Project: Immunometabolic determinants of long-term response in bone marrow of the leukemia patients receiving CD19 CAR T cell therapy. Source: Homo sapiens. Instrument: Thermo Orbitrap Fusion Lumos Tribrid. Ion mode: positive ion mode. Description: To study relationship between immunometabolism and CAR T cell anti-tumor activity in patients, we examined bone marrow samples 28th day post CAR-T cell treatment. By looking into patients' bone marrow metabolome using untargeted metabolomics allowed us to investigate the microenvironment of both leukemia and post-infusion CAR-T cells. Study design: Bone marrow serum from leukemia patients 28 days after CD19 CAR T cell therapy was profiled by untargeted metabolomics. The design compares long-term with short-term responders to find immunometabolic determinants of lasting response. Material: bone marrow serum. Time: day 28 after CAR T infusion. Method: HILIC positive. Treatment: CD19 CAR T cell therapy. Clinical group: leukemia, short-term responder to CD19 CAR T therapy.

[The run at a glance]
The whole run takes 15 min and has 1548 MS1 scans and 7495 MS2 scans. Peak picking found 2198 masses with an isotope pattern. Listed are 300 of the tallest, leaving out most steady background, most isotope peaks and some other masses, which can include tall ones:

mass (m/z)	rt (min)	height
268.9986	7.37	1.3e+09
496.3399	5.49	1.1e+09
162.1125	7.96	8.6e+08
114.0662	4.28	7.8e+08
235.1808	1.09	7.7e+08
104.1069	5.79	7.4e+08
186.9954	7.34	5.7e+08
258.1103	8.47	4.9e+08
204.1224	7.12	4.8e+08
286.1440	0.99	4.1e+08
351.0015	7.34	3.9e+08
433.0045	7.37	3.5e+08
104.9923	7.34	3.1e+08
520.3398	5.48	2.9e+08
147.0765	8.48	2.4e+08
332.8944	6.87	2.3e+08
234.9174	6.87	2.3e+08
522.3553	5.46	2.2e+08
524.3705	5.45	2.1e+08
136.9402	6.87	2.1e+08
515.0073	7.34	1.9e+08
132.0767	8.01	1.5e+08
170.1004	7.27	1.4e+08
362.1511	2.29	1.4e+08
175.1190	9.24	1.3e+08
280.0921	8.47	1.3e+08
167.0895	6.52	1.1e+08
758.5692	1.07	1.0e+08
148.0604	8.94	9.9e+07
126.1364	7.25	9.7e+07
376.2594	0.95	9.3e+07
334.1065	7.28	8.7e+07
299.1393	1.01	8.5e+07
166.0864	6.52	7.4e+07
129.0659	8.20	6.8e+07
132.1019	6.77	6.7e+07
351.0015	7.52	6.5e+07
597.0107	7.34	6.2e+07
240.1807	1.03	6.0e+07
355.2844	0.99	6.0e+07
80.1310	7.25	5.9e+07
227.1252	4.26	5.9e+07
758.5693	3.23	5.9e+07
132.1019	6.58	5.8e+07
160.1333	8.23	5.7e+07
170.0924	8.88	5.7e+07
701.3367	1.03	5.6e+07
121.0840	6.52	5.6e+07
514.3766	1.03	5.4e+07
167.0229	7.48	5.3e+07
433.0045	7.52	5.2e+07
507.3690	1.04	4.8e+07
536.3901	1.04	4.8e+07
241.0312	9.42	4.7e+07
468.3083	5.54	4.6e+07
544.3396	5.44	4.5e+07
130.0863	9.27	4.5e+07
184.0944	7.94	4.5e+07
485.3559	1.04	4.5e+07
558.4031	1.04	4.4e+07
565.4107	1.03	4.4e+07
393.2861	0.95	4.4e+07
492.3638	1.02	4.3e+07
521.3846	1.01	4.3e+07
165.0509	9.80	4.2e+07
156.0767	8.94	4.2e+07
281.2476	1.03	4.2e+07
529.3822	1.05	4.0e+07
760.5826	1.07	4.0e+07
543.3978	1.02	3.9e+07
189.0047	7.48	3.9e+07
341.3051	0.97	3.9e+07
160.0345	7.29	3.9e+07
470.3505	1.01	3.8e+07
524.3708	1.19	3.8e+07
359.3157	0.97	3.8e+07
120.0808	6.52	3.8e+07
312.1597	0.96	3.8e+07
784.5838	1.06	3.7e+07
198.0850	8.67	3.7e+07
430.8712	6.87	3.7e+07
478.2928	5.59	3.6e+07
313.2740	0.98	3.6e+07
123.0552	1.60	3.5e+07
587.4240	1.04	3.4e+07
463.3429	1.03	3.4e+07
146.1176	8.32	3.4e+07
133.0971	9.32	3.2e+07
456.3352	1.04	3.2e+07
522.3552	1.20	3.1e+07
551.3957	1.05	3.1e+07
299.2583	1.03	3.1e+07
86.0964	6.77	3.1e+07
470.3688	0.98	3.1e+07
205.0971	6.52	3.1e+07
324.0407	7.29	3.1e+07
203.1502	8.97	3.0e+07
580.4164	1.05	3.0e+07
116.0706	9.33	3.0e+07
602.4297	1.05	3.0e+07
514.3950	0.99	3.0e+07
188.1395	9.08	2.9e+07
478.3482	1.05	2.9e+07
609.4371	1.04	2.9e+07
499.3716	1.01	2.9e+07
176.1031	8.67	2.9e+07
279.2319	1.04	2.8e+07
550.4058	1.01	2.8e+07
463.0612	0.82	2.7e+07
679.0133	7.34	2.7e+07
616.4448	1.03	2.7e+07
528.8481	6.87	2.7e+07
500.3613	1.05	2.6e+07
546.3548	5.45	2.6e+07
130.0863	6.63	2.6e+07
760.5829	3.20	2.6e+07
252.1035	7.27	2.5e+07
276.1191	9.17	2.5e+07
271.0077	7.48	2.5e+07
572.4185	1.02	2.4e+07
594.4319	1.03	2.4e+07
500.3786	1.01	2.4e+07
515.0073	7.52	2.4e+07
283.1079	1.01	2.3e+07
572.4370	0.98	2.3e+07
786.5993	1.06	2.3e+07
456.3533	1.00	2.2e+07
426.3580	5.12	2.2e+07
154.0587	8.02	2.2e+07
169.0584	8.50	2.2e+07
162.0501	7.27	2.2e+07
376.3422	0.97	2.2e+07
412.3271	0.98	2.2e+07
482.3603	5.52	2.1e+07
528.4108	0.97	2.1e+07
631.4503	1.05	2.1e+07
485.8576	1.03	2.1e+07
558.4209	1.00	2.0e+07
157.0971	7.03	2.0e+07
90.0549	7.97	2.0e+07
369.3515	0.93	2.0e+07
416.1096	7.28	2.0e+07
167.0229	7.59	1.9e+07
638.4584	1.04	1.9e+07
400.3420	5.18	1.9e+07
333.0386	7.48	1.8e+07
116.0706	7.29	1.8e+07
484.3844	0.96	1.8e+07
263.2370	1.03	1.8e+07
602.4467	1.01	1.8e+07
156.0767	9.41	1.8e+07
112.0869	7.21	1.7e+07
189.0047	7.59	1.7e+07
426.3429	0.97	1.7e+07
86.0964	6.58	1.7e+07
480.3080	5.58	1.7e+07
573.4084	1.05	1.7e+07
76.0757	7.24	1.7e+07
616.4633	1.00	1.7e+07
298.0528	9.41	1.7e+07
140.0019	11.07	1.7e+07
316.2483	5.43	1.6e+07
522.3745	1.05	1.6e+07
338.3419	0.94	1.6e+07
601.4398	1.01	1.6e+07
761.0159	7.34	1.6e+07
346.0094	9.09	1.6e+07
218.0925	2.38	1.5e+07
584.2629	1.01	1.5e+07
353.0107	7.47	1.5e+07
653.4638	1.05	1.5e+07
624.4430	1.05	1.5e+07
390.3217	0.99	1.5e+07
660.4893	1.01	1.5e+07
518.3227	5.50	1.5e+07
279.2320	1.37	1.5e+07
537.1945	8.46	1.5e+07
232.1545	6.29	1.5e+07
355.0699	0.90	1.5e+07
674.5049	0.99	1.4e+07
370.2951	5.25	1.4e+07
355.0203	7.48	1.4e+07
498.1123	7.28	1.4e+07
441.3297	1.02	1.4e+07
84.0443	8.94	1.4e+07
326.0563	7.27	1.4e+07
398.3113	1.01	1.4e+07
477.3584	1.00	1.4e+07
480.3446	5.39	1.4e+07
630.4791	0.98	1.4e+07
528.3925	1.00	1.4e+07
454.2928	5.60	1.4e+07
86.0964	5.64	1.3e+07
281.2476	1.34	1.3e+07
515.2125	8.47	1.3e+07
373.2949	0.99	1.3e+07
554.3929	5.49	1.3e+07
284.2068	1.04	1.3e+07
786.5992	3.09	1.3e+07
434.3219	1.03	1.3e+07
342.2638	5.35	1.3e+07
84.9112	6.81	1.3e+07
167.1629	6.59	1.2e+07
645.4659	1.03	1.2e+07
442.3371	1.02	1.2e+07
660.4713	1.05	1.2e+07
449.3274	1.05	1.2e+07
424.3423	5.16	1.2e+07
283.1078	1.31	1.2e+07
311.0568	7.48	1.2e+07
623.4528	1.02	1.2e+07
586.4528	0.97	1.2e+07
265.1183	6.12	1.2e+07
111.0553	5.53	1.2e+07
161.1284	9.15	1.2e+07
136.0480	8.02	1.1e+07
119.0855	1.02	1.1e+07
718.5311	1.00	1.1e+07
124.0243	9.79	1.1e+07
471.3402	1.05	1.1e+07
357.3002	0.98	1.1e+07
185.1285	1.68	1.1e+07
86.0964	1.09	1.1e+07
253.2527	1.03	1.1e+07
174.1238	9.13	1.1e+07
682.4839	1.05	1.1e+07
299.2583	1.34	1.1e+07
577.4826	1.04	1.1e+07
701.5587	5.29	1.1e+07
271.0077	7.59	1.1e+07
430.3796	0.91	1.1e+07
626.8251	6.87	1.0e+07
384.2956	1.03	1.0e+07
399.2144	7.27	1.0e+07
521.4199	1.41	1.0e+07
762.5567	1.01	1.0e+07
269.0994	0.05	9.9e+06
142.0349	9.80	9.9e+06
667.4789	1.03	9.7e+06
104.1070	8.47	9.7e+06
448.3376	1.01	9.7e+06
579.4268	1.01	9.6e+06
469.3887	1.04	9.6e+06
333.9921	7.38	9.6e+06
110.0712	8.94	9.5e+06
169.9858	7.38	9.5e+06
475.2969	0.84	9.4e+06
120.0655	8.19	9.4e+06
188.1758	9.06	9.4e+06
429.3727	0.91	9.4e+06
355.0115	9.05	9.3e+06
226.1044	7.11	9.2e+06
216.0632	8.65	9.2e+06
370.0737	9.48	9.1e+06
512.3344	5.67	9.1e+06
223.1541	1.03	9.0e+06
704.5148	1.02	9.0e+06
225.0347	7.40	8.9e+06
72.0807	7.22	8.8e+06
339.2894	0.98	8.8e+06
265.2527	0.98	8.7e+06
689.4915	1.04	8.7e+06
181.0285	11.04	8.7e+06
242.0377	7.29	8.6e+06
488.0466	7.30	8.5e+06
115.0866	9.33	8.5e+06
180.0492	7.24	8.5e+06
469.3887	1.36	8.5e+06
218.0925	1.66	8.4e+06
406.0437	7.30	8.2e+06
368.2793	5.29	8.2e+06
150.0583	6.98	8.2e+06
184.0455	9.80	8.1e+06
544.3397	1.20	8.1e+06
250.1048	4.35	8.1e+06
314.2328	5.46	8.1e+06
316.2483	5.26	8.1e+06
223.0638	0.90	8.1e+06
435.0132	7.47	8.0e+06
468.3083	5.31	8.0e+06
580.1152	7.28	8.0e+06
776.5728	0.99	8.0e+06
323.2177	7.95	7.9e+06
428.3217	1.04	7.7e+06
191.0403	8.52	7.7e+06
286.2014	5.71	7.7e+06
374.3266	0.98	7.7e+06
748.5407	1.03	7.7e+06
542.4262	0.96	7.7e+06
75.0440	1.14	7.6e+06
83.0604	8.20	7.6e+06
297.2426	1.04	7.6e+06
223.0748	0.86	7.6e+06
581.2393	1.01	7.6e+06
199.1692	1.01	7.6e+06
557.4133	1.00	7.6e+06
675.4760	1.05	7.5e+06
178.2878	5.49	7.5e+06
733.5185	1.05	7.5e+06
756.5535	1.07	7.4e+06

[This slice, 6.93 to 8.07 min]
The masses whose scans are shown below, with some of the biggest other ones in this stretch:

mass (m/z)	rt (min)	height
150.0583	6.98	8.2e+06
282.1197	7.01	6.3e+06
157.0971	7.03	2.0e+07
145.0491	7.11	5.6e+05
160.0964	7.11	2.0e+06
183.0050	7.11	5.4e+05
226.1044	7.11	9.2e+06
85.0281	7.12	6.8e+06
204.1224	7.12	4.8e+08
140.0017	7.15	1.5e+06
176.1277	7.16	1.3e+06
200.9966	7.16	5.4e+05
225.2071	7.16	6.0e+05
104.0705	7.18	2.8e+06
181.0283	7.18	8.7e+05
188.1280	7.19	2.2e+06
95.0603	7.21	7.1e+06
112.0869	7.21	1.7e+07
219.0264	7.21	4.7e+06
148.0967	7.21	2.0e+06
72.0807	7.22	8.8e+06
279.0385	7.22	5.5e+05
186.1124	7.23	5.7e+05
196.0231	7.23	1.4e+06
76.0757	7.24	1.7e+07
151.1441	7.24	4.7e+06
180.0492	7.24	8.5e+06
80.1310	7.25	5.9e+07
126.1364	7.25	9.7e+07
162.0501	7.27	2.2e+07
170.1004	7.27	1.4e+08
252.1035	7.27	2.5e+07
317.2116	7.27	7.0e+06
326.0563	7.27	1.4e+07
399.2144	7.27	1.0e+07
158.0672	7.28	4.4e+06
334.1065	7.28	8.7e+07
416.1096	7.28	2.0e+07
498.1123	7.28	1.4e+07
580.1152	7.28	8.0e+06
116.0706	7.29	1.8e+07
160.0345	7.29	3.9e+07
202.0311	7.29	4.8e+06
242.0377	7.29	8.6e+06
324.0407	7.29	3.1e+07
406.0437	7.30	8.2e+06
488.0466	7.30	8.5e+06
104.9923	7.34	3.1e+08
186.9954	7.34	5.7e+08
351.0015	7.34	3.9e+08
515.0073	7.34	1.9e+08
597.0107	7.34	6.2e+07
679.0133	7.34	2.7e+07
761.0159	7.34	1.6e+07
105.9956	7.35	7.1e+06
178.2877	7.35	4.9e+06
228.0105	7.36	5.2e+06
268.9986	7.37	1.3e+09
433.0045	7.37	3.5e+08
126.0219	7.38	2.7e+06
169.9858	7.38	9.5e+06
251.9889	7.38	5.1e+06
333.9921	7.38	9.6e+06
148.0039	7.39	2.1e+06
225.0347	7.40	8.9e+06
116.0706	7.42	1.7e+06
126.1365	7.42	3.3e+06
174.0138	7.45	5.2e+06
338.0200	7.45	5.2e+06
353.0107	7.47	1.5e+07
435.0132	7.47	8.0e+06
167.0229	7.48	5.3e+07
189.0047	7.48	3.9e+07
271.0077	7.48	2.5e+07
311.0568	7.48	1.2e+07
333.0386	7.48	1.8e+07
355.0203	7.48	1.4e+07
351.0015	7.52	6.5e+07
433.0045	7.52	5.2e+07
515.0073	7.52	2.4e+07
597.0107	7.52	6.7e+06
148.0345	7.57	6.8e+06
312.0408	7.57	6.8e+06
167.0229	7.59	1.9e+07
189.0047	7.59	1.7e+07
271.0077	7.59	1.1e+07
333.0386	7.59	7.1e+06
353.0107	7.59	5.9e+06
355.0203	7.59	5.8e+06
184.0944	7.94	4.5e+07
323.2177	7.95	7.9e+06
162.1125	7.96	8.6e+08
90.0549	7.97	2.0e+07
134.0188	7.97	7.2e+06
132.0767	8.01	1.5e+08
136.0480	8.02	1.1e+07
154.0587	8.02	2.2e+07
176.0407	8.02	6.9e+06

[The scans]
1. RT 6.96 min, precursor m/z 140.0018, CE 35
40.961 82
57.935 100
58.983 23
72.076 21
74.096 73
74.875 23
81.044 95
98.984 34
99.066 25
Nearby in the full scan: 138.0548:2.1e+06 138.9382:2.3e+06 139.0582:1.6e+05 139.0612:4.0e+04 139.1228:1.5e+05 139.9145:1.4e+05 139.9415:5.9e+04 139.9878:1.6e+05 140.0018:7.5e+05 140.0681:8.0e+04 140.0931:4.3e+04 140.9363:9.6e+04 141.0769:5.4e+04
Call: Likely inorganic or metal-containing ion.

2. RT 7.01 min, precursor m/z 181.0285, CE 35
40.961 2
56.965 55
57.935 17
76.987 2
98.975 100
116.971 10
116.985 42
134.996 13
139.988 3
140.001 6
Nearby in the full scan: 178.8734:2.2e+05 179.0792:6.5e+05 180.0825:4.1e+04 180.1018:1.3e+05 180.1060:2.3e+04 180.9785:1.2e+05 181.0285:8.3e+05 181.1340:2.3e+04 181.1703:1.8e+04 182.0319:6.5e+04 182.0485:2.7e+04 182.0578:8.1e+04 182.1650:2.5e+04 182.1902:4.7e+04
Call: Likely inorganic or metal-containing ion.

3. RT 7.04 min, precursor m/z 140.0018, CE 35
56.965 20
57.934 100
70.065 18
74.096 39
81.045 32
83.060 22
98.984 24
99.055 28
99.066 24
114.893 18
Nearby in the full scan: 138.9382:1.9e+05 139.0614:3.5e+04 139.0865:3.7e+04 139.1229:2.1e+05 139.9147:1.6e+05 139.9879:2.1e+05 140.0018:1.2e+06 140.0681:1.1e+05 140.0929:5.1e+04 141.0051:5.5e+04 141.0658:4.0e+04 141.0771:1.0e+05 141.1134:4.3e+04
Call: Likely inorganic or metal-containing ion. A better scan would help confirm this.

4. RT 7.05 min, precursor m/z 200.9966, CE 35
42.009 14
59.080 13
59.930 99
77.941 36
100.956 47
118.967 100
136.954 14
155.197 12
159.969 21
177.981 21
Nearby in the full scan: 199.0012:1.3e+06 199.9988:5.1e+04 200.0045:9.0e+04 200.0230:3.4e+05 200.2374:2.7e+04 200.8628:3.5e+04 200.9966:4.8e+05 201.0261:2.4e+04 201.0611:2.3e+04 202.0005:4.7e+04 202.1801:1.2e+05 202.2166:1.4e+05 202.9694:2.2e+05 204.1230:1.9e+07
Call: Likely inorganic or metal-containing ion.

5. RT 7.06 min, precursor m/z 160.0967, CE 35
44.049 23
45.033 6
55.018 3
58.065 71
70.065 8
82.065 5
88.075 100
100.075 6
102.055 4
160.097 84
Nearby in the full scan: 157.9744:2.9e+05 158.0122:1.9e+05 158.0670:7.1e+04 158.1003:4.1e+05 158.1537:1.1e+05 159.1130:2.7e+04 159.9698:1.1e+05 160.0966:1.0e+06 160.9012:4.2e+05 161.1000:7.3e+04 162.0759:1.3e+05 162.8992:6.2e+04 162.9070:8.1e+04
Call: [M+H]+ of C7H13NO3. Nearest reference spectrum Betonicine, C[N+]1(C)CC(O)CC1C(=O)[O-]; the fit is partial, so an isomer is as likely. (Organic acids and derivatives / Carboxylic acids and derivatives).
Assigned peaks:
- 45.033: C2H5O+
- 58.065: C3H8N+
- 88.075: C4H10NO+ loss of C3H4O2
- 160.097: precursor

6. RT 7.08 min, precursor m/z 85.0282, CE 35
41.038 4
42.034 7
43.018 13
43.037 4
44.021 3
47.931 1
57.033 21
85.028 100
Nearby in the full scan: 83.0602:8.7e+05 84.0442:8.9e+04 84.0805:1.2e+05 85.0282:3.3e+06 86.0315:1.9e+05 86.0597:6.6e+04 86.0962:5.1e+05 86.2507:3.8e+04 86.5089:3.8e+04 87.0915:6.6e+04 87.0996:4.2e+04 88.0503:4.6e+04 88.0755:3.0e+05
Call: The ion is C4H5O2+. Possibly formed in the source.
Assigned peaks:
- 41.038: C3H5+ loss of CO2
- 43.018: C2H3O+ loss of C2H2O
- 57.033: C3H5O+ loss of CO
- 85.028: precursor

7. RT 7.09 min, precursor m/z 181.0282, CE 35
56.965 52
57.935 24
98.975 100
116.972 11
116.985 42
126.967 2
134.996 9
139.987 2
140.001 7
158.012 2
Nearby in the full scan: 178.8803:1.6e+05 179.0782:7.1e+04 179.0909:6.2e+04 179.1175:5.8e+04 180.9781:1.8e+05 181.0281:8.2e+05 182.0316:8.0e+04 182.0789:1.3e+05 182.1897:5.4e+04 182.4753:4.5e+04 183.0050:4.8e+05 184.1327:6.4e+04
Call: Likely inorganic or metal-containing ion.

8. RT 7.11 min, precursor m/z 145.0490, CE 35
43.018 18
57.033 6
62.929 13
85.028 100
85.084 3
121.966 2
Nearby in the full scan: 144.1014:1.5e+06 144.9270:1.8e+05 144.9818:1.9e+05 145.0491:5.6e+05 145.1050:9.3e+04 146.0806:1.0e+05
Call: The ion is C6H9O4+.
Assigned peaks:
- 43.018: C2H3O+
- 57.033: C3H5O+ loss of C3H4O3
- 85.028: C4H5O2+ loss of C2H4O2

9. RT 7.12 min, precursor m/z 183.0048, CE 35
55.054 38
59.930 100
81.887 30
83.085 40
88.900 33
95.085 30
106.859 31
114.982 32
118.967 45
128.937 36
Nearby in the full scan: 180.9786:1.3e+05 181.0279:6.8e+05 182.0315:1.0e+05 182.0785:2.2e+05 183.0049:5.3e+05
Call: Likely inorganic or metal-containing ion.

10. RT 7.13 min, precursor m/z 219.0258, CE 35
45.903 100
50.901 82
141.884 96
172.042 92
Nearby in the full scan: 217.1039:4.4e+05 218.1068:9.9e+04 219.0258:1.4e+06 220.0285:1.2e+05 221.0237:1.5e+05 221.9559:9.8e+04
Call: Likely inorganic or metal-containing ion.

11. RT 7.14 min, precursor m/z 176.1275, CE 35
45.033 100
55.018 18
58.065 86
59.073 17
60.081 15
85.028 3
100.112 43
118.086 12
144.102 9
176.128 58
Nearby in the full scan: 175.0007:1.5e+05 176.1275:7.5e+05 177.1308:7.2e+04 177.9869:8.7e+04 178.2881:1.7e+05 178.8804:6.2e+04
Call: The ion is C8H18NO3+.
Assigned peaks:
- 45.033: C2H5O+
- 55.018: C3H3O+
- 58.065: C3H8N+
- 60.081: C3H10N+
- 100.112: C6H14N+ loss of C2H4O3
- 118.086: C5H12NO2+ loss of C3H6O
- 144.102: C7H14NO2+ loss of CH4O
- 176.128: precursor

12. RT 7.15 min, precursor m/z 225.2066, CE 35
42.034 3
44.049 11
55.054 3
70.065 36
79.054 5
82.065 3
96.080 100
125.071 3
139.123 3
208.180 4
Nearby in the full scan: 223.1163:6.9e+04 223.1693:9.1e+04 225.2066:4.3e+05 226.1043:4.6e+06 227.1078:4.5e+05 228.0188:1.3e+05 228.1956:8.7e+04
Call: C12H25N4+; most likely C12H24N4 as [M+H]+. No structure assigned.
Ranked candidates for C12H24N4 [M+H]+:
- CC1CC2NC(C)NC3NC(C)CC(N1)C23: 0.09
- 5,12-dimethyl-1,4,8,11-tetrazacyclotetradeca-4,11-diene, CC1=NCCNCCC(C)=NCCNCC1: 0.08
- CC1CC2NC(C)CC3NC(C)CC(N1)N32: 0.07
- other: 0.76
Assigned peaks:
- 44.049: C2H6N+
- 70.065: C4H8N+
- 79.054: C6H7+
- 96.080: C6H10N+
- 208.180: C12H22N3+ loss of NH3

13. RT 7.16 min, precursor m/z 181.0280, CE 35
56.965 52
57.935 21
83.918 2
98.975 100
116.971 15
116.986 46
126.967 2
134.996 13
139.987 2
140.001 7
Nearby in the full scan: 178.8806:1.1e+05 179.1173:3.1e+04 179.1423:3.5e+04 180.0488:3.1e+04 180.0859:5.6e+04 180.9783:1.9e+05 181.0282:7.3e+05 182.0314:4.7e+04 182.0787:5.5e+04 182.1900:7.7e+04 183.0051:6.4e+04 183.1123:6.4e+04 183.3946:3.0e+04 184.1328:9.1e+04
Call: Likely inorganic or metal-containing ion.

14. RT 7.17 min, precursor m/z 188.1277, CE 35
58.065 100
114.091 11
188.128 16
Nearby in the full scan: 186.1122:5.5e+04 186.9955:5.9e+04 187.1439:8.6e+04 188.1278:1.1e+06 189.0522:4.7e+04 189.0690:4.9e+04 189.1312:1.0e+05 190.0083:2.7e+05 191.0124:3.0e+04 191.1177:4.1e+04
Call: The ion is C9H18NO3+.
Assigned peaks:
- 58.065: C3H8N+
- 114.091: C6H12NO+ loss of C3H6O2
- 188.128: precursor

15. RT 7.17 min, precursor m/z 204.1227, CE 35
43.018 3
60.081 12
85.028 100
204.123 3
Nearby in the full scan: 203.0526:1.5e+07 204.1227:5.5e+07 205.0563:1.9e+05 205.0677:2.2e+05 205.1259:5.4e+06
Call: The ion is C9H18NO4+. Likely class: Carboxylic acids and derivatives.
Assigned peaks:
- 60.081: C3H10N+
- 85.028: C4H5O2+
- 204.123: precursor

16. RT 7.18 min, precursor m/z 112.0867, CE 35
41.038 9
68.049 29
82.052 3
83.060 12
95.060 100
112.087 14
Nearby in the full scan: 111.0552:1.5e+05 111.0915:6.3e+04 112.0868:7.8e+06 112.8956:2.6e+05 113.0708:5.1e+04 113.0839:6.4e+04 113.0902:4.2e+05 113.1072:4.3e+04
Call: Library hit: Histamine; C5H9N3; [M+H]+; NCCc1c[nH]cn1. (Organic nitrogen compounds > Organonitrogen compounds).
Assigned peaks:
- 41.038: C3H5+ loss of C2H5N3
- 68.049: C4H6N+ loss of CH4N2
- 83.060: C4H7N2+ loss of CH3N
- 95.060: C5H7N2+ loss of NH3
- 112.087: precursor

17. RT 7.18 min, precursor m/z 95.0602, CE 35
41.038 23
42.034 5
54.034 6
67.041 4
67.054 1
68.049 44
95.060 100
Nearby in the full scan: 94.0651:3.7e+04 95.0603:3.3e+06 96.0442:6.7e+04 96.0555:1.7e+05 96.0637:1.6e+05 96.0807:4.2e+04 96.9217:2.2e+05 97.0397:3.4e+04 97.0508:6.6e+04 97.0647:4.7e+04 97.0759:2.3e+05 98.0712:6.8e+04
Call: Appears at about the same time as scan 16, and the two masses fit one molecule, C5H9N3, as [M+H]+ there and [M+H-NH3]+ here. So this ion is probably C5H7N2+.
Assigned peaks:
- 41.038: C3H5+ loss of C2H2N2
- 42.034: C2H4N+ loss of C3H3N
- 54.034: C3H4N+ loss of C2H3N
- 68.049: C4H6N+ loss of HCN
- 95.060: precursor

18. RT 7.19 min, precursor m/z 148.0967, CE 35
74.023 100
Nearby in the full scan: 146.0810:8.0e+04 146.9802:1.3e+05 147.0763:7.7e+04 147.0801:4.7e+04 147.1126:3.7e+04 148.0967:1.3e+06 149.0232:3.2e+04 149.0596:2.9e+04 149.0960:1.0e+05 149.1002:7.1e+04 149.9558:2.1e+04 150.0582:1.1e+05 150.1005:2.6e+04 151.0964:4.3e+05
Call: The ion is C6H14NO3+. Likely class: Carboxylic acids and derivatives.
Assigned peaks:
- 74.023: C2H4NO2+ loss of C4H10O

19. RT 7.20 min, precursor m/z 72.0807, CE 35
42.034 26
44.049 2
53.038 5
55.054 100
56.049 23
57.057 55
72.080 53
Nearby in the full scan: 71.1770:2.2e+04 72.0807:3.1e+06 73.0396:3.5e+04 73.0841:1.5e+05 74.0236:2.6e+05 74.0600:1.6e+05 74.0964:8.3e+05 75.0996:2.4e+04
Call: The ion is C4H10N+. Possibly formed in the source.
Assigned peaks:
- 42.034: C2H4N+ loss of C2H6
- 55.054: C4H7+ loss of NH3
- 56.049: C3H6N+ loss of CH4
- 72.080: precursor

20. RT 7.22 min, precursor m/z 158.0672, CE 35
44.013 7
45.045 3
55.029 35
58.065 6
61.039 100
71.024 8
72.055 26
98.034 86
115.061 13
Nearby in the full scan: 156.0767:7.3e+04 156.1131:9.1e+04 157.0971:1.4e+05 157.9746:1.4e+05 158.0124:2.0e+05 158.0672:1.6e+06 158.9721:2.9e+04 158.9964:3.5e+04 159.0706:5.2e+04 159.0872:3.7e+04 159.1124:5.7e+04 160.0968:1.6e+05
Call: C4H8N5O2+; most likely C4H7N5O2 as [M+H]+. No structure assigned.
Ranked candidates for C4H7N5O2 [M+H]+:
- NC(=O)NC1N=CNC(=O)N1 (in silico): 0.10
- NC(=O)NC1NC(=O)N=C1N (in silico): 0.04
- O=C1NNC2NC(=O)NC2N1 (in silico): 0.03
- other: 0.83
Assigned peaks:
- 44.013: CH2NO+
- 55.029: C2H3N2+
- 71.024: C2H3N2O+ loss of C2H5N3O
- 98.034: C3H4N3O+ loss of CH4N2O

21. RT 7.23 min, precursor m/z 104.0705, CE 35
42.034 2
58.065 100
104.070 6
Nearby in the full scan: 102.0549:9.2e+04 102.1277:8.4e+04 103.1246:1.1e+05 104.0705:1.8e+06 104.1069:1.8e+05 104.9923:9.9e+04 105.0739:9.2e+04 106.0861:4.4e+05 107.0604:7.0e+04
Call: C4H10NO2+; most likely C4H9NO2 as [M+H]+. No structure assigned. Likely class: Carboxylic acids and derivatives.
Ranked candidates for C4H9NO2 [M+H]+:
- Dimethylglycine, CN(C)CC(=O)O: 0.38
- N-Ethylglycine, CCNCC(=O)O: 0.05
- 2-aminobutyric acid, CCC(N)C(=O)O: 0.04
- other: 0.53
Assigned peaks:
- 58.065: C3H8N+ loss of CH2O2
- 104.070: precursor

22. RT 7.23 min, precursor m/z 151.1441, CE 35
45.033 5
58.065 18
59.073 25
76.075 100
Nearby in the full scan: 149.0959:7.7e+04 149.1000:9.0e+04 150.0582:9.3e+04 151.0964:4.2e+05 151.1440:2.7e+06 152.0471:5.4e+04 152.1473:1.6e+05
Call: The ion is C6H19N2O2+.
Assigned peaks:
- 45.033: C2H5O+
- 58.065: C3H8N+
- 76.075: C3H10NO+ loss of C3H9NO

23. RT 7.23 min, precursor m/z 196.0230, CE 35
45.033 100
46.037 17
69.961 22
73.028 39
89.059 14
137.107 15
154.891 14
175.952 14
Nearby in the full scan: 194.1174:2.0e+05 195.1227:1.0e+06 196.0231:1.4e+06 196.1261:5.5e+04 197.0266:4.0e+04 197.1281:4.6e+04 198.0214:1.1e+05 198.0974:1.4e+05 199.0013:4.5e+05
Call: C4H7KN5O2+; most likely C4H7N5O2 as [M+K]+. No structure assigned. Another ion of the same compound would help confirm this.

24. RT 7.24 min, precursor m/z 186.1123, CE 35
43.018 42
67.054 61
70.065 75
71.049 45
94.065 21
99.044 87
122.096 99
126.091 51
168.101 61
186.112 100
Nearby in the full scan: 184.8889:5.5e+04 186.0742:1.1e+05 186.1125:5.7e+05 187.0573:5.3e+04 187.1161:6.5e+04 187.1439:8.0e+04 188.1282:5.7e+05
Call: The ion is C9H16NO3+.
Assigned peaks:
- 43.018: C2H3O+
- 67.054: C5H7+
- 70.065: C4H8N+
- 71.049: C4H7O+
- 94.065: C6H8N+ loss of C3H8O3
- 99.044: C5H7O2+ loss of C4H9NO
- 122.096: C8H12N+ loss of CH2O2 + H2O
- 126.091: C7H12NO+ loss of C2H4O2
- 168.101: C9H14NO2+ loss of H2O
- 186.112: precursor

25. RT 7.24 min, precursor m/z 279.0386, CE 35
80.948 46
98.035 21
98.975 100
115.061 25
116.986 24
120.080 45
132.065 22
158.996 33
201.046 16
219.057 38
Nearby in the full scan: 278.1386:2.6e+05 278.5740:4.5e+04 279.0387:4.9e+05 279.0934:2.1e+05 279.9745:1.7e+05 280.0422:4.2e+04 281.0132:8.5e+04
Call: Losses from the precursor: C6H10O5 to 116.986, C6H12O6 to 98.975. By mass alone: 132.065 C5H10NO3+, 98.035 C3H4N3O+.

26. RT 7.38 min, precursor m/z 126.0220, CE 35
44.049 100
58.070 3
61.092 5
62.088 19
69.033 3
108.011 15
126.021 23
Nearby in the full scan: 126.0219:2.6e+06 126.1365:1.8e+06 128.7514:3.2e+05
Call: C2H7NO3S, seen as [M+H]+; assigned to Taurine, NCCS(=O)(=O)O.
Ranked candidates for C2H7NO3S [M+H]+:
- Taurine, NCCS(=O)(=O)O: 0.97
- other: 0.03
Assigned peaks:
- 44.049: C2H6N+ loss of H2O3S
- 108.011: C2H6NO2S+ loss of H2O
- 126.021: precursor

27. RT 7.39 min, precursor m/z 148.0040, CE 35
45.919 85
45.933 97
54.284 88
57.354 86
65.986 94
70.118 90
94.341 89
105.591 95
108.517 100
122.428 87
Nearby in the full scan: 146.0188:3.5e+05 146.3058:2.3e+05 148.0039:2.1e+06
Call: Elutes with scan 26, and together they fit one molecule, C2H7NO3S, as [M+H]+ there and [M+Na]+ here. So this ion is probably C2H7NNaO3S+.

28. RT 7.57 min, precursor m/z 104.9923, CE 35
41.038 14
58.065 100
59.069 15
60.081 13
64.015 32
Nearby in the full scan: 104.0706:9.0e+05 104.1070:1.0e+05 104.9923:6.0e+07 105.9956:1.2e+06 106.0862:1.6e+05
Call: Not annotated.

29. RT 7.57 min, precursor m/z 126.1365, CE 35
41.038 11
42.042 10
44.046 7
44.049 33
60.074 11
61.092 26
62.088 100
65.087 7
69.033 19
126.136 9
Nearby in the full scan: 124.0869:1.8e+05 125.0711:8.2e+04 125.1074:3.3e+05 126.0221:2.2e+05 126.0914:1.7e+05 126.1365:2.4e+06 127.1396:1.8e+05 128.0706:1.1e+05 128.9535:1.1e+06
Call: Not annotated.

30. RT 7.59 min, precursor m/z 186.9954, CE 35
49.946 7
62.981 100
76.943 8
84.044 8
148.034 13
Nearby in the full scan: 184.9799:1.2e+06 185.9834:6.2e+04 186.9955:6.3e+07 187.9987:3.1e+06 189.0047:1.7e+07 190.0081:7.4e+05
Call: Likely inorganic or metal-containing ion.

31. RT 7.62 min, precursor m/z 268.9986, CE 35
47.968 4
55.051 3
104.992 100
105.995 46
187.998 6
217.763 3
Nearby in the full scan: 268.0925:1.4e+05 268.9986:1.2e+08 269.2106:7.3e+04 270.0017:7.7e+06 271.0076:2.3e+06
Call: Reads as salt cluster ion (C6H9O6Na4+).

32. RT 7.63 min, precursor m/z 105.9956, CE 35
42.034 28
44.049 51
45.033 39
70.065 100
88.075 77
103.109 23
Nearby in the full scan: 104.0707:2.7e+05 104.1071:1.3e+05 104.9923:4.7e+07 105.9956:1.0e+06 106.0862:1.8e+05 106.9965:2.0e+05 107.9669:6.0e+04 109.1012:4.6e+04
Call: By mass alone: 42.034 C2H4N+.

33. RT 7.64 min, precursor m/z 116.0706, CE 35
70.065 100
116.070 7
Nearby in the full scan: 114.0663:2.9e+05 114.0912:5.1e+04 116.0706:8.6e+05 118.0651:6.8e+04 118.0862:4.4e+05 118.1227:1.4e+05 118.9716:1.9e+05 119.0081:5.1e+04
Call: Tentatively Proline, O=C(O)C1CCCN1 or a related isomer (C5H9NO2, [M+H]+). Likely class: Carboxylic acids and derivatives.
Ranked candidates for C5H9NO2 [M+H]+:
- Proline, O=C(O)C1CCCN1: 0.44
- other: 0.56
Assigned peaks:
- 70.065: C4H8N+ loss of CH2O2
- 116.070: precursor

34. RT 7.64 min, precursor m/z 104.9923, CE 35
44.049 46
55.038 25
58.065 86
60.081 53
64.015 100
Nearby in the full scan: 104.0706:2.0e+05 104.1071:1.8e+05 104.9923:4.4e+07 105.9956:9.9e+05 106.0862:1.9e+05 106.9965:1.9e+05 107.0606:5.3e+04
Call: No annotation.

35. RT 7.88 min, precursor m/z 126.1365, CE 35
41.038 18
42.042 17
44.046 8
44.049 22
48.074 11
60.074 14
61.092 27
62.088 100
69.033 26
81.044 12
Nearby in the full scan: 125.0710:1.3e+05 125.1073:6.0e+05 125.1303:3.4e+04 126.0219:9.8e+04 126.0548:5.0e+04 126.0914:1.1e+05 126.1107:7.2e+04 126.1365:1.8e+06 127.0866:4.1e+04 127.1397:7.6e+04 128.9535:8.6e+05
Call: Unknown.

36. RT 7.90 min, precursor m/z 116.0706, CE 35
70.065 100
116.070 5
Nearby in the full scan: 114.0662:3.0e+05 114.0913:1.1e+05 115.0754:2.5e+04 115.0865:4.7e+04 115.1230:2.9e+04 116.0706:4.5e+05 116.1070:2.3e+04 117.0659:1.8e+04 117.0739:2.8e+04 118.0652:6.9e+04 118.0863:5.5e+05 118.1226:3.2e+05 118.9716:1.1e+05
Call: C5H10NO2+; most likely C5H9NO2 as [M+H]+. No structure assigned. Likely class: Carboxylic acids and derivatives.
Ranked candidates for C5H9NO2 [M+H]+:
- Proline, O=C(O)C1CCCN1: 0.32
- Allylglycine, C=CCC(N)C(=O)O: 0.04
- other: 0.64
Assigned peaks:
- 70.065: C4H8N+ loss of CH2O2
- 116.070: precursor

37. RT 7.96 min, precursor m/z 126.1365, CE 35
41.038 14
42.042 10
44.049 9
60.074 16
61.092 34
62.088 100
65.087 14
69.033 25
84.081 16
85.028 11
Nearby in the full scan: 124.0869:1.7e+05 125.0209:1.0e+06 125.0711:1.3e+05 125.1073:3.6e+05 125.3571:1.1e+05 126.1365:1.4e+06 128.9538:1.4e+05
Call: Unassigned.

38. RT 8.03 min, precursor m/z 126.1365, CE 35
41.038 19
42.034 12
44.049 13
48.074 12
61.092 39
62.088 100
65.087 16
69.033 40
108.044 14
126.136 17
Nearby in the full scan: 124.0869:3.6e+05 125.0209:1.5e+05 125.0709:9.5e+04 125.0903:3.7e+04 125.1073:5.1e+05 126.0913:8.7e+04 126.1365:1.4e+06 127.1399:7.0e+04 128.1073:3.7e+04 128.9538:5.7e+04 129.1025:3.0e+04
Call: No annotation.

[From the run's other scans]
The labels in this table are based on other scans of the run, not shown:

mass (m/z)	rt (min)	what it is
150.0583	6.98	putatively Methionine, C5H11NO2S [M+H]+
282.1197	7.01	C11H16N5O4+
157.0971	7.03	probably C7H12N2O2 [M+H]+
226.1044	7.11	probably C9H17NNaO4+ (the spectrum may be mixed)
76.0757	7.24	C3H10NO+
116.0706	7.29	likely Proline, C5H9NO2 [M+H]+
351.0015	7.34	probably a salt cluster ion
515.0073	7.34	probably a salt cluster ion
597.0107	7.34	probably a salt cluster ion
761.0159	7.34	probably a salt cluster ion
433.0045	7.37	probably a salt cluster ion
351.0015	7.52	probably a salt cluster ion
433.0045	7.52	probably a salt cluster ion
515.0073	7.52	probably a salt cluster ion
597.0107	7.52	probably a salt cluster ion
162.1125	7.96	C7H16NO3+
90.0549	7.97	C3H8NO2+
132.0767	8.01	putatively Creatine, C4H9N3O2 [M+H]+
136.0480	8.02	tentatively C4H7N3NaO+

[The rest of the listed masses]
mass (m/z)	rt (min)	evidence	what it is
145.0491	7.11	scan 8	C6H9O4+
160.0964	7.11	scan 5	tentatively Betonicine or an isomer, C7H13NO3 [M+H]+
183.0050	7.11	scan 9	probably an inorganic or metal-containing ion
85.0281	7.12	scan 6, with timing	C4H5O2+, probably an in-source fragment of the molecule that gives 204.1224 (C9H18NO4+)
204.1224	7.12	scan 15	C9H18NO4+
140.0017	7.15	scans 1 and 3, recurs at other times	probably an inorganic or metal-containing ion (perhaps background, or a peak's tail)
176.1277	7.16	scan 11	C8H18NO3+
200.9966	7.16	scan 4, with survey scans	probably an isotope peak of 199.0011
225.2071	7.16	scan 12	probably C12H24N4 [M+H]+
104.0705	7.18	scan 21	probably C4H9NO2 [M+H]+
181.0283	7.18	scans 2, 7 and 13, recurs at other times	probably an inorganic or metal-containing ion (perhaps background, or a peak's tail)
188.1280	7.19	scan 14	C9H18NO3+
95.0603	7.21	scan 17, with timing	probably [M+H-NH3]+ of the molecule that gives 112.0869 (putatively Histamine)
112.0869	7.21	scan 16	putatively Histamine, C5H9N3 [M+H]+
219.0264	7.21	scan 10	probably an inorganic or metal-containing ion
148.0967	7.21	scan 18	C6H14NO3+
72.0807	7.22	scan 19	C4H10N+
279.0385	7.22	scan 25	not assigned
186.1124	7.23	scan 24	C9H16NO3+
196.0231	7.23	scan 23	probably C4H7N5O2 [M+K]+
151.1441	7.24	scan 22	C6H19N2O2+
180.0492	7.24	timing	probably [M+Na]+ of the molecule that gives 196.0231 (C4H7N5O2)
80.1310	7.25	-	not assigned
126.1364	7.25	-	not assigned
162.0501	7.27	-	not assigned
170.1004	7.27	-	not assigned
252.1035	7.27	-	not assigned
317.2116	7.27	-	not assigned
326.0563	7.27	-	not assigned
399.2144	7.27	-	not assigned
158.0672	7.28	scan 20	probably C4H7N5O2 [M+H]+
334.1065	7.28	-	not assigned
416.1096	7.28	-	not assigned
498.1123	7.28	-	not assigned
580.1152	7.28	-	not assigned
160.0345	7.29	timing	probably [M+2Na-H]+ of the molecule that gives 116.0706 (likely Proline)
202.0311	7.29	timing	probably [M+2Na-H]+ of the molecule that gives 158.0672 (C4H7N5O2)
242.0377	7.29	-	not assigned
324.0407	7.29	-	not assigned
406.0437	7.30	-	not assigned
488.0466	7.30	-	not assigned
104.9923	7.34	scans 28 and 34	not assigned
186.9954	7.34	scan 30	probably an inorganic or metal-containing ion
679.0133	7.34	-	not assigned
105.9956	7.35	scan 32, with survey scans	probably an isotope peak of 104.9923
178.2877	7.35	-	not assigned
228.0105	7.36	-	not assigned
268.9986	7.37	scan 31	probably a salt cluster ion
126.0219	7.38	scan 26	Taurine, C2H7NO3S [M+H]+
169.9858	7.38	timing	probably [M+2Na-H]+ of the molecule that gives 126.0219 (Taurine)
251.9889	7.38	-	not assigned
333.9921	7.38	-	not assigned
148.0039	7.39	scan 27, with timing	probably [M+Na]+ of the molecule that gives 126.0219 (Taurine)
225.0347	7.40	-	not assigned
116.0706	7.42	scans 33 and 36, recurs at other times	tentatively Proline or an isomer, C5H9NO2 [M+H]+ (perhaps background, or a peak's tail)
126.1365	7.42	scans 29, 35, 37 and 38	not assigned
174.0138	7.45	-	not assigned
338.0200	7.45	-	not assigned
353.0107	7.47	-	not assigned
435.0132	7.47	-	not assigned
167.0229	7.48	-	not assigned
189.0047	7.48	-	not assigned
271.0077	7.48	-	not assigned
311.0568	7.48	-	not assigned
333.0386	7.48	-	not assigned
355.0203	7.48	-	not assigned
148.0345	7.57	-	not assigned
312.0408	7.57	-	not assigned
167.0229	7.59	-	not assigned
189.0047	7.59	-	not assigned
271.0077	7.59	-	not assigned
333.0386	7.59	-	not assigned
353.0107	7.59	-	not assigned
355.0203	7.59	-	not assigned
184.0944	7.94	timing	probably [M+Na]+ of the molecule that gives 162.1125 (C7H15NO3)
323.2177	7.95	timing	probably [2M+H]+ of the molecule that gives 162.1125 (C7H15NO3)
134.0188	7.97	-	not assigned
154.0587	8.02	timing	probably [M+Na]+ of the molecule that gives 132.0767 (putatively Creatine)
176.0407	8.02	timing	probably [M+2Na-H]+ of the molecule that gives 132.0767 (putatively Creatine)

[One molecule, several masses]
- At 7.21 min, 2 masses probably come from one molecule, putatively Histamine (C5H9N3): 112.0869 [M+H]+ and 95.0603 [M+H-NH3]+.
- At 7.23 min, 2 masses probably come from one molecule, C4H7N5O2: 196.0231 [M+K]+ and 180.0492 [M+Na]+.
- At 7.28 min, 2 masses probably come from one molecule, C4H7N5O2: 158.0672 [M+H]+ and 202.0311 [M+2Na-H]+.
- At 7.29 min, 2 masses probably come from one molecule, likely Proline (C5H9NO2): 116.0706 [M+H]+ and 160.0345 [M+2Na-H]+.
- At 7.38 min, 3 masses probably come from one molecule, Taurine (C2H7NO3S): 126.0219 [M+H]+, 148.0039 [M+Na]+ and 169.9858 [M+2Na-H]+.
- At 7.96 min, 3 masses probably come from one molecule, C7H15NO3: 162.1125 [M+H]+, 184.0944 [M+Na]+ and 323.2177 [2M+H]+.
- At 8.01 min, 3 masses probably come from one molecule, putatively Creatine (C4H9N3O2): 132.0767 [M+H]+, 154.0587 [M+Na]+ and 176.0407 [M+2Na-H]+.